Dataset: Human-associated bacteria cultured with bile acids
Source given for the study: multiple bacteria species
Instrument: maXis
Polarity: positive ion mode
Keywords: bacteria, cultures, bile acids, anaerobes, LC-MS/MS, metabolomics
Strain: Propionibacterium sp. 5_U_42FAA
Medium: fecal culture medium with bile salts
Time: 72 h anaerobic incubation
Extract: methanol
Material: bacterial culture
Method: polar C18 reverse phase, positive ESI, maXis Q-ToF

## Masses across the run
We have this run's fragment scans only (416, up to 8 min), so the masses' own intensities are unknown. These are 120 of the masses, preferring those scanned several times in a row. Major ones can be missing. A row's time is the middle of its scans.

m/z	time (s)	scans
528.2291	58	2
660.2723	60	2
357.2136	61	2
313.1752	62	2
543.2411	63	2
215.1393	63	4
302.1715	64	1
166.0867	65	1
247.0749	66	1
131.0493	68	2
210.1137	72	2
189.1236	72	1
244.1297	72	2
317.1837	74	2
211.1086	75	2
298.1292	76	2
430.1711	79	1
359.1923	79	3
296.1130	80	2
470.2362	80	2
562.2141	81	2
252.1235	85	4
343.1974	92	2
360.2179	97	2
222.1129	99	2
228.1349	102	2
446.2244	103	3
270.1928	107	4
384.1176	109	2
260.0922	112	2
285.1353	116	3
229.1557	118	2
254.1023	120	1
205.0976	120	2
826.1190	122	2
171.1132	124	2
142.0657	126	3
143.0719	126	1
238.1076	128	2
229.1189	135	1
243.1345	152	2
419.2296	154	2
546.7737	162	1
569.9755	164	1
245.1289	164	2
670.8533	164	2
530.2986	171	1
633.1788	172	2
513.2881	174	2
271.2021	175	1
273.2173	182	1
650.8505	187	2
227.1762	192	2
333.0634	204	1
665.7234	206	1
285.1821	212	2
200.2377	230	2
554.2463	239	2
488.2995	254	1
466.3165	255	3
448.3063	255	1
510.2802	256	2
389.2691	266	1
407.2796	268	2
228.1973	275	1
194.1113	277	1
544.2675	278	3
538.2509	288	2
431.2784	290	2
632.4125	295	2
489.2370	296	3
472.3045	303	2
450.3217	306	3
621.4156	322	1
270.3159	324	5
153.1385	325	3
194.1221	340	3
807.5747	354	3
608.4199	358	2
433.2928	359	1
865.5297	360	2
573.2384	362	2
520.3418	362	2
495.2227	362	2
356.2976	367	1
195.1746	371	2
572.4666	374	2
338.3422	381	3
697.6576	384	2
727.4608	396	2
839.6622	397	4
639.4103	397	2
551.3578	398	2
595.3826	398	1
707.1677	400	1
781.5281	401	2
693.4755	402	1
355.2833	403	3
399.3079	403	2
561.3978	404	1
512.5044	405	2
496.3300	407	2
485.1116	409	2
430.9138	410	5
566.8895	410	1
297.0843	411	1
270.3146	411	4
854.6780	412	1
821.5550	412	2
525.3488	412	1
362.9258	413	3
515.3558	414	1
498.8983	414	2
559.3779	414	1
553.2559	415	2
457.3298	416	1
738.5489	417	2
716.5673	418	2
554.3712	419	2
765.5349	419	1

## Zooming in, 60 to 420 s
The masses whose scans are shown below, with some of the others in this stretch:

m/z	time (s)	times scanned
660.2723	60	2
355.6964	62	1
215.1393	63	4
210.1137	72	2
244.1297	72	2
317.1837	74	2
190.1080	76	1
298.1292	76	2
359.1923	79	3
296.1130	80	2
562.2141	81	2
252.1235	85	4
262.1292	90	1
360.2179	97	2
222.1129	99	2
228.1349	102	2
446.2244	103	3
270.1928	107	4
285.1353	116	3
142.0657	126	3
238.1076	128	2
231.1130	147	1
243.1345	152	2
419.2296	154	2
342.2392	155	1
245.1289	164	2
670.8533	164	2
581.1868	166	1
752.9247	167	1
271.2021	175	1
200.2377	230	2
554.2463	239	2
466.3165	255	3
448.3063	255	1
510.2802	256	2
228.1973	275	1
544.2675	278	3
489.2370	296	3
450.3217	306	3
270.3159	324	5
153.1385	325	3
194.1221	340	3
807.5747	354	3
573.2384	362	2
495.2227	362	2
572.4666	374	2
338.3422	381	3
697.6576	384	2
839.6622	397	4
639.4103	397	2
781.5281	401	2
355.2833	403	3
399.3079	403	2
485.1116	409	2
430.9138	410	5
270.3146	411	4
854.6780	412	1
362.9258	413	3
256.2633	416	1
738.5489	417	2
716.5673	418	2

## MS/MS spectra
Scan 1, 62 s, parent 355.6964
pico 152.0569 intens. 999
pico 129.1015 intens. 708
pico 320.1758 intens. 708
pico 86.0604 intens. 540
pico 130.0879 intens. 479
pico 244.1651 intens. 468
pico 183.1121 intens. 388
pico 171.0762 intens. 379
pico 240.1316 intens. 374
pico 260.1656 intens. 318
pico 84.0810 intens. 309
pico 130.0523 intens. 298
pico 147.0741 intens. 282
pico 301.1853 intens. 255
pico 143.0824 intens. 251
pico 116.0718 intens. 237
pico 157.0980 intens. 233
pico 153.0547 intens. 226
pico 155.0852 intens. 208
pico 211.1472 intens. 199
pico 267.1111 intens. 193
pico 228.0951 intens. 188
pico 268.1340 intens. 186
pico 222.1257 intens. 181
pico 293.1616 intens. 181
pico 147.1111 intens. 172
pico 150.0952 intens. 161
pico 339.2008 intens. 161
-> Small ions: 155.0852 C12H11+, 116.0718 C5H10NO2+, 86.0604 C4H8NO+, 84.0810 C5H10N+. Commonly read as 84.0810 (lysine or pipecolate immonium), though other structures fit.

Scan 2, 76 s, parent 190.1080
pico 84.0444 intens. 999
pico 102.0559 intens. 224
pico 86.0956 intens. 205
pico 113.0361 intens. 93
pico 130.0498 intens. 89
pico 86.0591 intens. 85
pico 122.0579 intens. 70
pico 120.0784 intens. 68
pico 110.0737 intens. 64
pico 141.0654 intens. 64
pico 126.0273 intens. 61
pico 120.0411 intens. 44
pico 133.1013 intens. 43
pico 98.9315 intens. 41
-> Ion formula C8H16NO4+; adduct and structure open.
Assigned peaks:
- 130.0498 = C5H8NO3+ (C3H8O lost)
- 102.0559 = C4H8NO2+ (C4H8O2 lost)
- 86.0956 = C5H12N+ (C3H4O4 lost)
- 86.0591 = C4H8NO+ (C4H8O3 lost)
- 84.0444 = C4H6NO+ (C4H10O3 lost)

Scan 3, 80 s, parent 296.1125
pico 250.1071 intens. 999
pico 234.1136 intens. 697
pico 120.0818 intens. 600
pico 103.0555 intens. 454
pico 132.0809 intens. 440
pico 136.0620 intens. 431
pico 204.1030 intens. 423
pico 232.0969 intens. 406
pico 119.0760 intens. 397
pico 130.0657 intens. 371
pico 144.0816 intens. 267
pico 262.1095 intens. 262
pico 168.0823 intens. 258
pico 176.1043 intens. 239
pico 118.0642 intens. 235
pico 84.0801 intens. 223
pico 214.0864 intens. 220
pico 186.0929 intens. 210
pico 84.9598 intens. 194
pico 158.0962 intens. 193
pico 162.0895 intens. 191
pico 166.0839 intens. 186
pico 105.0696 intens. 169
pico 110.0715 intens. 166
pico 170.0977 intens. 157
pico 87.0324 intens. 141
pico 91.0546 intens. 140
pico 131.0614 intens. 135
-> C14H18NO6+; most likely C14H17NO6 as [M+H]+. No structure assigned.
Ranked candidates for C14H17NO6 [M+H]+:
- 2-[[(1R)-1-carboxy-2-phenylethyl]amino]pentanedioic acid, O=C(O)CCC(NC(Cc1ccccc1)C(=O)O)C(=O)O 0.19
- not listed 0.81
Assigned peaks:
- 250.1071 = C13H16NO4+ (CH2O2 lost)
- 234.1136 = C13H16NO3+ (CH2O3 lost)
- 232.0969 = C13H14NO3+ (CH2O2 + H2O lost)
- 214.0864 = C13H12NO2+
- 204.1030 = C12H14NO2+ (C2H4O4 lost)
- 186.0929 = C12H12NO+ (C2H6O5 lost)
- 170.0977 = C12H12N+ (C2H6O6 lost)
- 168.0823 = C12H10N+
- 158.0962 = C11H12N+ (C3H6O6 lost)
- 144.0816 = C10H10N+ (C4H8O6 lost)
- 132.0809 = C9H10N+ (C5H8O6 lost)
- 130.0657 = C9H8N+ (C5H10O6 lost)
- 120.0818 = C8H10N+ (C6H8O6 lost)
- 118.0642 = C8H8N+ (C6H10O6 lost)
- 105.0696 = C8H9+ (C6H9NO6 lost)
- 103.0555 = C8H7+ (C6H11NO6 lost)
- 91.0546 = C7H7+
- 84.0801 = C5H10N+

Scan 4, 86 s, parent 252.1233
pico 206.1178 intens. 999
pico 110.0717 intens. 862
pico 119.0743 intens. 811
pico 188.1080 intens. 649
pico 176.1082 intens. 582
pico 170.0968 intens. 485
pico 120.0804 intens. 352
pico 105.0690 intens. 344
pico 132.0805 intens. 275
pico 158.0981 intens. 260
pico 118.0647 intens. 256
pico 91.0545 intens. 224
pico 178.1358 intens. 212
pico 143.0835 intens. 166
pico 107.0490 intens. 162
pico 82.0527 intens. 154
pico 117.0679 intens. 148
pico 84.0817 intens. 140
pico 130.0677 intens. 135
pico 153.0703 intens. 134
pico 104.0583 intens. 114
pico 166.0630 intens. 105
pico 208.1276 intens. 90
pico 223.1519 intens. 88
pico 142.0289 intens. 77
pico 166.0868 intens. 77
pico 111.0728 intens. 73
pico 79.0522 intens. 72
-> C13H18NO4+; most likely C13H17NO4 as [M+H]+. No structure assigned.
Ranked candidates for C13H17NO4 [M+H]+:
- O=C(O)C1CC(O)CN1CC(O)c1ccccc1 0.07
- O=C(O)C(Cc1ccccc1)NCC(O)C1CO1 (in silico) 0.03
- not listed 0.90
Assigned peaks:
- 206.1178 = C12H16NO2+ (CH2O2 lost)
- 188.1080 = C12H14NO+ (CH2O2 + H2O lost)
- 178.1358 = C12H18O+•
- 176.1082 = C11H14NO+ (C2H4O3 lost)
- 170.0968 = C12H12N+
- 166.0868 = C9H12NO2+ (C4H6O2 lost)
- 166.0630 = C9H10O3+•
- 153.0703 = C12H9+
- 132.0805 = C9H10N+ (C4H8O4 lost)
- 119.0743 = C8H9N+•
- 118.0647 = C8H8N+ (C5H10O4 lost)
- 107.0490 = C7H7O+ (C6H11NO3 lost)
- 105.0690 = C8H9+ (C5H9NO4 lost)
- 91.0545 = C7H7+ (C6H11NO4 lost)
- 84.0817 = C5H10N+ (C8H8O4 lost)

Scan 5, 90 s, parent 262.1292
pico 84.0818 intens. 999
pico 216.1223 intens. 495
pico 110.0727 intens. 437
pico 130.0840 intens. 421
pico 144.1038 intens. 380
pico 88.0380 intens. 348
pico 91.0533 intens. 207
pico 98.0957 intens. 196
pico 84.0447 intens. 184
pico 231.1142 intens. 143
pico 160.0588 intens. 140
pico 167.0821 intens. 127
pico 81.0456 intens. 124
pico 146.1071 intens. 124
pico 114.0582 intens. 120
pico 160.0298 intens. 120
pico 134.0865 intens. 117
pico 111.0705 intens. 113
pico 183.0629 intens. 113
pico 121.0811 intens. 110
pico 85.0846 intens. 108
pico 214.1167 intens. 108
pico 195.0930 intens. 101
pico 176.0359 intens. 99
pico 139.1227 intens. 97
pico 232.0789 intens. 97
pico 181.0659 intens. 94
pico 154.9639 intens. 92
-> Ion formula probably C11H20NO6+.

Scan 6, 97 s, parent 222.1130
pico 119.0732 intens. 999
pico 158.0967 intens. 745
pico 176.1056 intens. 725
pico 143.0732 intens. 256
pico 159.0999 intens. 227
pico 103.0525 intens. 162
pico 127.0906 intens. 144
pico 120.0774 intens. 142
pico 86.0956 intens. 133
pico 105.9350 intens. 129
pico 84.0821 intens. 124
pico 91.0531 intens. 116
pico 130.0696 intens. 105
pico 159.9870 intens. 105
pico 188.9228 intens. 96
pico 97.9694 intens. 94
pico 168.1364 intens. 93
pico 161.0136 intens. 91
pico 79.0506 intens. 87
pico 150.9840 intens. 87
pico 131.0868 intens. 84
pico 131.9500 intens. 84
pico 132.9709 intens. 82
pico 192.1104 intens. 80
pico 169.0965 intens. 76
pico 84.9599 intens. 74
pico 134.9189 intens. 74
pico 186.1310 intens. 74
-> C12H16NO3+; most likely C12H15NO3 as [M+H]+. No structure assigned.
Ranked candidates for C12H15NO3 [M+H]+:
- 2-(2,6-diethylanilino)-2-oxoacetic acid, CCc1cccc(CC)c1NC(=O)C(=O)O 0.39
- 2-(3-morpholin-4-ylphenyl)acetic acid, O=C(O)Cc1cccc(N2CCOCC2)c1 0.03
- not listed 0.58
Assigned peaks:
- 158.0967 = C11H12N+ (CH2O2 + H2O lost)
- 143.0732 = C10H9N+•
- 131.0868 = C10H11+ (C2H5NO3 lost)
- 119.0732 = C8H9N+•
- 86.0956 = C5H12N+ (C7H4O3 lost)
- 84.0821 = C5H10N+ (C7H6O3 lost)

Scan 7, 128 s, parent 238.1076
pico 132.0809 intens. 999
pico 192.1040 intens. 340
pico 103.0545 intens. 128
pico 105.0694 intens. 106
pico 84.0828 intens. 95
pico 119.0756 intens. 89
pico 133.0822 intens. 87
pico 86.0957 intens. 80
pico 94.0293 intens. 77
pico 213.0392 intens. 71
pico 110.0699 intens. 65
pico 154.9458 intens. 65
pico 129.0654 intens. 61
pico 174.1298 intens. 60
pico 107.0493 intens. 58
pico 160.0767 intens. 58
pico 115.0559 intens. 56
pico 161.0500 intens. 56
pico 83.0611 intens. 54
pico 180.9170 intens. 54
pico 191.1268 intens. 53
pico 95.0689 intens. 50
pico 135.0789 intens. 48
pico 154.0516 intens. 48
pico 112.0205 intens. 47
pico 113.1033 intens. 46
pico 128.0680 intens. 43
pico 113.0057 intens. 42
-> C12H16NO4+; most likely C12H15NO4 as [M+H]+. No structure assigned. Class: Carboxylic acids and derivatives.
Assigned peaks:
- 160.0767 = C10H10NO+ (C2H6O3 lost)
- 132.0809 = C9H10N+ (C3H6O4 lost)
- 107.0493 = C7H7O+ (C5H9NO3 lost)
- 105.0694 = C8H9+ (C4H7NO4 lost)
- 103.0545 = C8H7+ (C4H9NO4 lost)
- 94.0293 = C5H4NO+ (C7H12O3 lost)
- 86.0957 = C5H12N+ (C7H4O4 lost)

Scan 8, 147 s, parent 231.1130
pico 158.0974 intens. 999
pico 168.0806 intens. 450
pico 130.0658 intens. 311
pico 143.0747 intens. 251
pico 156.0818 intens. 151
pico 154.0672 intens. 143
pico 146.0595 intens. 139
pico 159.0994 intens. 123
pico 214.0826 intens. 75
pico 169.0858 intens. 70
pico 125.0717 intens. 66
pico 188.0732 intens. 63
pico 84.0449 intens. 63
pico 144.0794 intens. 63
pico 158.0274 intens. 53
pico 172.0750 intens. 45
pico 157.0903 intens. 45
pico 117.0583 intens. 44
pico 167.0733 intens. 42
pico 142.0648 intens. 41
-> Tentative: Tetrahydroharman-3-carboxylic acid (C13H14N2O2, [M+H]+), [nH]1c2c(c3ccccc13)CC(C(=O)O)NC2C, or a close isomer.
Assigned peaks:
- 168.0806 = C12H10N+ (CH5NO2 lost)
- 158.0974 = C11H12N+ (C2H3NO2 lost)
- 156.0818 = C11H10N+ (C2H5NO2 lost)
- 146.0595 = C9H8NO+ (C4H7NO lost)
- 142.0648 = C10H8N+ (C3H7NO2 lost)
- 130.0658 = C9H8N+ (C4H7NO2 lost)

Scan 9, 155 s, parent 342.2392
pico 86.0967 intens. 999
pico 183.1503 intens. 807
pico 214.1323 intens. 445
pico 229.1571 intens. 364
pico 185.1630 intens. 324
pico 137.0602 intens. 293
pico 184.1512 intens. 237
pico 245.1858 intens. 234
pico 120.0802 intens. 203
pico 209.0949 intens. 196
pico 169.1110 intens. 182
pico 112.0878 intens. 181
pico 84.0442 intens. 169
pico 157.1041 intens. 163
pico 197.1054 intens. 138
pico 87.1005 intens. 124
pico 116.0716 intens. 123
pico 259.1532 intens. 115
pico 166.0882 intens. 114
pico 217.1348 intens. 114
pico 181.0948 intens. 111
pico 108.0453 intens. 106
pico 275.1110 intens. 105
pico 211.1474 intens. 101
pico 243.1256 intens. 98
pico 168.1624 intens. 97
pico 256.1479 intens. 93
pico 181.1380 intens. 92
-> C17H32N3O4+; most likely C17H31N3O4 as [M+H]+. No structure assigned.
Ranked candidates for C17H31N3O4 [M+H]+:
- Pro-Ile-Ile, CCC(C)C(NC(=O)C(NC(=O)C1CCCN1)C(C)CC)C(=O)O 0.30
- Pro-Leu-Ile, CCC(C)C(NC(=O)C(CC(C)C)NC(=O)C1CCCN1)C(=O)O 0.06
- not listed 0.64
Assigned peaks:
- 245.1858 = C12H25N2O3+ (C5H7NO lost)
- 229.1571 = C14H19N3+•
- 211.1474 = C16H19+
- 197.1054 = C10H15NO3+•
- 183.1503 = C10H19N2O+ (C7H13NO3 lost)
- 137.0602 = C8H9O2+
- 120.0802 = C8H10N+
- 116.0716 = C5H10NO2+
- 112.0878 = C5H10N3+
- 108.0453 = C6H6NO+
- 86.0967 = C5H12N+
- 84.0442 = C4H6NO+

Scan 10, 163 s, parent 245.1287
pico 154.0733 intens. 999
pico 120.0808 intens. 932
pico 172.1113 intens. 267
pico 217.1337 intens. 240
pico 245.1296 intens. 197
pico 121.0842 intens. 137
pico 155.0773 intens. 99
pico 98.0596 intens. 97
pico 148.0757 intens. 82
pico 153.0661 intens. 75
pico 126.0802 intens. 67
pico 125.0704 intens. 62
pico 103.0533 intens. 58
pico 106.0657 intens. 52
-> Ion formula C14H17N2O2+; adduct and structure open.
Assigned peaks:
- 245.1296 = C14H17N2O2+ (precursor)
- 217.1337 = C13H17N2O+ (CO lost)
- 172.1113 = C12H14N+ (C2H3NO2 lost)
- 154.0733 = C7H10N2O2+•
- 153.0661 = C7H9N2O2+ (C7H8 lost)
- 148.0757 = C9H10NO+ (C5H7NO lost)
- 125.0704 = C6H9N2O+ (C8H8O lost)
- 120.0808 = C8H10N+ (C6H7NO2 lost)
- 106.0657 = C7H8N+ (C7H9NO2 lost)
- 103.0533 = C8H7+ (C6H10N2O2 lost)
- 98.0596 = C5H8NO+ (C9H9NO lost)

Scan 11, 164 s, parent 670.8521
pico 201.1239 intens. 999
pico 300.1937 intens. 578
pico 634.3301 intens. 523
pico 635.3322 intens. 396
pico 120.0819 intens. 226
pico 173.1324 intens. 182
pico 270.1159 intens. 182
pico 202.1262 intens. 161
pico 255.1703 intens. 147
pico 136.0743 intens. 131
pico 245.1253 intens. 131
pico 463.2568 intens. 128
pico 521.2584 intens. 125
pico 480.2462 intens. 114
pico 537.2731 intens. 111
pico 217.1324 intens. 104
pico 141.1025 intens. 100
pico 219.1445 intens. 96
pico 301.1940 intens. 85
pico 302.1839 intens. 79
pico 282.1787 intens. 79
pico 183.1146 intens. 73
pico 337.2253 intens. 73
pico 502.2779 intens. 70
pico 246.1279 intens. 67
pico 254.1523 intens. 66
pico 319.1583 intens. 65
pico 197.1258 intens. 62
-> Small ions: 173.1324 C13H17+, 120.0819 C8H10N+. Commonly read as 120.0819 (phenylalanine immonium), though other structures fit.

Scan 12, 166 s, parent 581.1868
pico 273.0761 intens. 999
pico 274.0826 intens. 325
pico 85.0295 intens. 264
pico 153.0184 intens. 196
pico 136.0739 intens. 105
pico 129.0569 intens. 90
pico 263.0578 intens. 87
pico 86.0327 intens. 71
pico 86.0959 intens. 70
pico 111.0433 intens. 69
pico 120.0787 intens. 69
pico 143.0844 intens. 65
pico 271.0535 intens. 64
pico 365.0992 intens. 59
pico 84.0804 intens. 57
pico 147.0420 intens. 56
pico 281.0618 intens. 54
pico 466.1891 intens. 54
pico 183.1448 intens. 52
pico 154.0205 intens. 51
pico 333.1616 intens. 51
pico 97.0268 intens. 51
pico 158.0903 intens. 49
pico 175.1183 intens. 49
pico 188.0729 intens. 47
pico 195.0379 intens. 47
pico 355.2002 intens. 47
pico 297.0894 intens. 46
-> Ion formula C27H33O14+; adduct and structure open. Class: Flavonoids.
Assigned peaks:
- 297.0894 = C21H13O2+
- 274.0826 = C15H14O5+•
- 273.0761 = C15H13O5+
- 153.0184 = C7H5O4+
- 111.0433 = C6H7O2+
- 85.0295 = C4H5O2+

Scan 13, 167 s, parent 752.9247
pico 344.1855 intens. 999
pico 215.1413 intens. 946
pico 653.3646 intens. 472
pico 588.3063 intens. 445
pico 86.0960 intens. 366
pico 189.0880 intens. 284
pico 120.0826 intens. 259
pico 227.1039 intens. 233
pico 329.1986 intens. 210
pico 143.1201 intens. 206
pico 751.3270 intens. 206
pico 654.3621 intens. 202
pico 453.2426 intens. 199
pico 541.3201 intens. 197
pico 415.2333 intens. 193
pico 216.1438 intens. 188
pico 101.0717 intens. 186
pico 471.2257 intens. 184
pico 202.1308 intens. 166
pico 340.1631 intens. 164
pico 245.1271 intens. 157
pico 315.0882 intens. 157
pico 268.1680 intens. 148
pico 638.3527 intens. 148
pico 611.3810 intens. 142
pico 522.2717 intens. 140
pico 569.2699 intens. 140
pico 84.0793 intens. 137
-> Small ions: 101.0717 C4H9N2O+, 86.0960 C5H12N+. Commonly read as 86.0960 (leucine or isoleucine immonium), though other structures fit.

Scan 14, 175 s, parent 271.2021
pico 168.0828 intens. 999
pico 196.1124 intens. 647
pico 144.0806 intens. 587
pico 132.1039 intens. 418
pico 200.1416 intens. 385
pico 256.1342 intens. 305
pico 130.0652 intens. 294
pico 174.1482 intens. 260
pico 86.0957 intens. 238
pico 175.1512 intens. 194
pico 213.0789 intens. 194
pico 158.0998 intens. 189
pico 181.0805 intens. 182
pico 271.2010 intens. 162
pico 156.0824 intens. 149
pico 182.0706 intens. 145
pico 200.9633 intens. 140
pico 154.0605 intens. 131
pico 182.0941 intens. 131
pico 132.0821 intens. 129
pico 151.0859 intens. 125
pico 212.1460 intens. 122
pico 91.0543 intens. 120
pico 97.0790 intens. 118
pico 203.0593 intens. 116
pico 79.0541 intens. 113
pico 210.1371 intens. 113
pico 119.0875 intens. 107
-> Small ions: 91.0543 C7H7+, 86.0957 C5H12N+, 79.0541 C6H7+. Commonly read as 86.0957 (leucine or isoleucine immonium), though other structures fit.

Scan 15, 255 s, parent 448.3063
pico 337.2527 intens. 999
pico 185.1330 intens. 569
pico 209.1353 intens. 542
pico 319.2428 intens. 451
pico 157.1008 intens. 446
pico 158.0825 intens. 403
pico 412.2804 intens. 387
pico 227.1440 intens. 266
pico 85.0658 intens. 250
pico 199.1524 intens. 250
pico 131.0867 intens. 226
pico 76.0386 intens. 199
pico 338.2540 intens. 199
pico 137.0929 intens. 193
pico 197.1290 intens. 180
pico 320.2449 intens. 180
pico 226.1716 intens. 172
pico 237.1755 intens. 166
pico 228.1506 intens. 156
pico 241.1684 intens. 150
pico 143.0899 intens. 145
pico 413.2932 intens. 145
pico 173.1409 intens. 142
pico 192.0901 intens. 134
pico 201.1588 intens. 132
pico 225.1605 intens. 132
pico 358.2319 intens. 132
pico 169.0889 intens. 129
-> Ion formula C26H42NO5+; adduct and structure open.
Assigned peaks:
- 413.2932 = C26H39NO3+•
- 358.2319 = C26H30O+•
- 337.2527 = C24H33O+
- 319.2428 = C24H31+
- 228.1506 = C16H20O+•
- 227.1440 = C16H19O+
- 226.1716 = C17H22+•
- 185.1330 = C14H17+
- 169.0889 = C12H11N+•
- 158.0825 = C7H12NO3+
- 157.1008 = C12H13+
- 131.0867 = C10H11+
- 85.0658 = C5H9O+
- 76.0386 = C2H6NO2+

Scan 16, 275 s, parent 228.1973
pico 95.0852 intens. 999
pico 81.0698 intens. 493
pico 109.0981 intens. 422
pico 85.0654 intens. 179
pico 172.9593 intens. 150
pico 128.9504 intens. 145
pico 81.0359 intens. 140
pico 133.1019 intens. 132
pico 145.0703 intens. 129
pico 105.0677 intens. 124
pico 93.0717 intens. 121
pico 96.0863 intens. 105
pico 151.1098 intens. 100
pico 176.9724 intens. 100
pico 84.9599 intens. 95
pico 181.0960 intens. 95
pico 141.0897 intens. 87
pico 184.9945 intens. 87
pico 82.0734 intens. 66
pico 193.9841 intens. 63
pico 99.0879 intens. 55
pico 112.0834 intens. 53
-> Ion formula C13H26NO2+; adduct and structure open. This scan alone may not settle the call.
Assigned peaks:
- 133.1019 = C10H13+
- 95.0852 = C7H11+ (C6H15NO2 lost)
- 85.0654 = C5H9O+ (C8H17NO lost)
- 81.0698 = C6H9+ (C7H17NO2 lost)

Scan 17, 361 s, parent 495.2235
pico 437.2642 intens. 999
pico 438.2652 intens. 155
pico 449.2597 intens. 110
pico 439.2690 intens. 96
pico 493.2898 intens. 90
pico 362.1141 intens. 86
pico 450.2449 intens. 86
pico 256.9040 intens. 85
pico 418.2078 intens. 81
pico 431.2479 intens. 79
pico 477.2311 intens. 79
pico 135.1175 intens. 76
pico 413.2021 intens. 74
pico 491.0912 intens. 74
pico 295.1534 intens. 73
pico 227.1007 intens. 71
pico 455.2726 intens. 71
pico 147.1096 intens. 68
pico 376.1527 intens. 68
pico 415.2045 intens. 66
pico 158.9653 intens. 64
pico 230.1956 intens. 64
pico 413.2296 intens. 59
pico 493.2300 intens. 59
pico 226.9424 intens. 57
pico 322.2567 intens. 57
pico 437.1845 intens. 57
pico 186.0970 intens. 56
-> Small ions: 135.1175 C10H15+.

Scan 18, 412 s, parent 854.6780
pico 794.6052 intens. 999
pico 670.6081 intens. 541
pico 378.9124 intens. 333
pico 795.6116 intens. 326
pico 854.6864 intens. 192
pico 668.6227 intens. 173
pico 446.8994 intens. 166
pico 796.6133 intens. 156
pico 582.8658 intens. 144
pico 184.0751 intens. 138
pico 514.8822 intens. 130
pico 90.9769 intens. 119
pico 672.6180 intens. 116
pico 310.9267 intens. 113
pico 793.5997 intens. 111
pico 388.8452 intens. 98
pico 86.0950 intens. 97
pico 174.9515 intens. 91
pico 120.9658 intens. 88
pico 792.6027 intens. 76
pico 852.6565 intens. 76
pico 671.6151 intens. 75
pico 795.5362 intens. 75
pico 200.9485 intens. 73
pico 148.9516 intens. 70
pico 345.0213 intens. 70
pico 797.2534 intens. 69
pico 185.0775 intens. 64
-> A weak lead: SM 42:1;O3, C47H95N2O7P, [M+Na]+. The selected precursor is its M+1 isotope peak.

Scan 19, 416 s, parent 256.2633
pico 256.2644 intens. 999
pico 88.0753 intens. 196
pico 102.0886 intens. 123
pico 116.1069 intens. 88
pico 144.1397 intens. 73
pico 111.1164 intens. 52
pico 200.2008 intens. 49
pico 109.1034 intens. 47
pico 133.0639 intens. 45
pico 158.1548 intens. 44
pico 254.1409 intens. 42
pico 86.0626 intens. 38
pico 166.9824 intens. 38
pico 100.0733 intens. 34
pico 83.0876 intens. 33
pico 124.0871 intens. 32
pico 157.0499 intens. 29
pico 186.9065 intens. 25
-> C16H34NO+; most likely C16H33NO as [M+H]+. No structure assigned.
Assigned peaks:
- 256.2644 = C16H34NO+ (precursor)
- 200.2008 = C12H26NO+ (C4H8 lost)
- 158.1548 = C9H20NO+ (C7H14 lost)
- 144.1397 = C8H18NO+ (C8H16 lost)
- 116.1069 = C6H14NO+ (C10H20 lost)
- 111.1164 = C8H15+ (C8H19NO lost)
- 88.0753 = C4H10NO+ (C12H24 lost)

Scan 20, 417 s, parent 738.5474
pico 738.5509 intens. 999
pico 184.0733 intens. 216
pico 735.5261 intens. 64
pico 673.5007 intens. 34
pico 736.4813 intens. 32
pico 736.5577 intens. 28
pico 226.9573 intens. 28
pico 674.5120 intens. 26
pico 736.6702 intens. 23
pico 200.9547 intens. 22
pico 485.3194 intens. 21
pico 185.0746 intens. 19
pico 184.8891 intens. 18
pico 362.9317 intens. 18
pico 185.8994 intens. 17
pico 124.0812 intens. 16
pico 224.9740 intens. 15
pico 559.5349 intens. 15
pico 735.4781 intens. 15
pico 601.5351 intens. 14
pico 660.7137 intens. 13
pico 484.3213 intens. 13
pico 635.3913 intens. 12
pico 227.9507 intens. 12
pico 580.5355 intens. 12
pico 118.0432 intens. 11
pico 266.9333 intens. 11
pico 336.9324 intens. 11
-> [M+H]+ of PC O-34:5, C42H76NO7P (rule-based lipid annotation).
Assigned peaks:
- 738.5509 = C42H77NO7P+ (precursor)
- 674.5120 = C37H73NO7P+ (C5H4 lost)
- 601.5351 = C36H74O4P+ (C6H3NO3 lost)
- 484.3213 = C26H47NO5P+
- 184.0733 = C5H15NO4P+

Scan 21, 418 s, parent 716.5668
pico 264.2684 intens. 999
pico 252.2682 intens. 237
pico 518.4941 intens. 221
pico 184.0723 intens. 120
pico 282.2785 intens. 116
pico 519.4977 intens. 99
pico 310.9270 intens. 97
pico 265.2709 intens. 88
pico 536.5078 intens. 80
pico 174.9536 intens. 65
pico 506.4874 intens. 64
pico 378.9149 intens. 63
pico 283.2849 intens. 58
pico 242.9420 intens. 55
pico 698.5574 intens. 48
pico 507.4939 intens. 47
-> Tentative: HexCer 34:1;O3 (C40H77NO9, [M+H]+).
Assigned peaks:
- 698.5574 = C40H76NO8+ (H2O lost)
- 536.5078 = C34H66NO3+ (C6H12O6 lost)
- 282.2785 = C18H36NO+
- 264.2684 = C18H34N+
- 252.2682 = C17H34N+

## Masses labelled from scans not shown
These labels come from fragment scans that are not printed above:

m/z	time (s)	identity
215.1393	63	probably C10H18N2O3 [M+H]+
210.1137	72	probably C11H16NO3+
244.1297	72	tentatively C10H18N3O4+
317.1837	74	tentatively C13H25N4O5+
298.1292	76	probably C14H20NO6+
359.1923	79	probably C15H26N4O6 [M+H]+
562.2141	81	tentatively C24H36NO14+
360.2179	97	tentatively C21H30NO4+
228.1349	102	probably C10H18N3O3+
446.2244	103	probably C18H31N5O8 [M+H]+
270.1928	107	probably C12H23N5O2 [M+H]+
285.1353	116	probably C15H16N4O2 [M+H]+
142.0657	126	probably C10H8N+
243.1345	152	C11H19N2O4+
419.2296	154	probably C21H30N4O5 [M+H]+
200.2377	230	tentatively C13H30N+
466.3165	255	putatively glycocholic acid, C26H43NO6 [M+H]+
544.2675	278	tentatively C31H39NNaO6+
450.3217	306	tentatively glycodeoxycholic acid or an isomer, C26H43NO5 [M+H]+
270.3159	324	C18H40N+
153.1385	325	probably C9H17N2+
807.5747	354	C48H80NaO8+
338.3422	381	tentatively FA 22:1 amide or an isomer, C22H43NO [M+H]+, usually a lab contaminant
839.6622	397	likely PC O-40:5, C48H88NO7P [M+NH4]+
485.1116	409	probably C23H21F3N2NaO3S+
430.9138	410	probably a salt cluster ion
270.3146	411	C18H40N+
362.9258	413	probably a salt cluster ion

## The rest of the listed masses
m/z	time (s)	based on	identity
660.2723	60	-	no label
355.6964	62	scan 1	no label
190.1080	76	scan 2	C8H16NO4+
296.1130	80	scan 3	probably C14H17NO6 [M+H]+
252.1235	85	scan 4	probably C13H17NO4 [M+H]+
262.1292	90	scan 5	tentatively C11H20NO6+
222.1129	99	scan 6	probably C12H15NO3 [M+H]+
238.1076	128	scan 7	probably C12H15NO4 [M+H]+
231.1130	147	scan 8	tentatively Tetrahydroharman-3-carboxylic acid or an isomer, C13H14N2O2 [M+H]+
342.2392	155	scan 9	probably C17H31N3O4 [M+H]+
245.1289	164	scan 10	C14H17N2O2+
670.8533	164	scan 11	no label
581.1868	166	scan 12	C27H33O14+
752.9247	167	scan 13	no label
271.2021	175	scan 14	no label
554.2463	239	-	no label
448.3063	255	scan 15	C26H42NO5+
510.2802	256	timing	probably [M+2Na-H]+ of the molecule that gives 466.3165 (putatively glycocholic acid)
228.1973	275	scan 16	probably C13H26NO2+
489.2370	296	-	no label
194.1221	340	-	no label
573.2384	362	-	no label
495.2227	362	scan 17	no label
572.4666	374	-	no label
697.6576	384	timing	probably [2M+Na]+ of the molecule that gives 338.3422 (tentatively FA 22:1 amide or an isomer), usually a lab contaminant
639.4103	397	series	likely an ethoxylated polymer, one of a series 44.026 Da apart in neutral mass
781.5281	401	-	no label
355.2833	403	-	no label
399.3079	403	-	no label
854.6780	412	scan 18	perhaps an isotope peak of C47H95N2NaO7P+
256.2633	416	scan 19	probably C16H33NO [M+H]+
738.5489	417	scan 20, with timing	PC O-34:5, C42H76NO7P [M+H]+, though it may just be [M+Na]+ of the molecule that gives 716.5673 (tentatively HexCer 34:1;O3 or an isomer)
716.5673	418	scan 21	tentatively HexCer 34:1;O3 or an isomer, C40H77NO9 [M+H]+

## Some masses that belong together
- At 255 s, 2 masses probably come from one molecule, putatively glycocholic acid (C26H43NO6): 466.3165 [M+H]+ and 510.2802 [M+2Na-H]+.
- At 381 s, 2 masses probably come from one molecule, tentatively FA 22:1 amide or an isomer (C22H43NO), usually a lab contaminant: 338.3422 [M+H]+ and 697.6576 [2M+Na]+.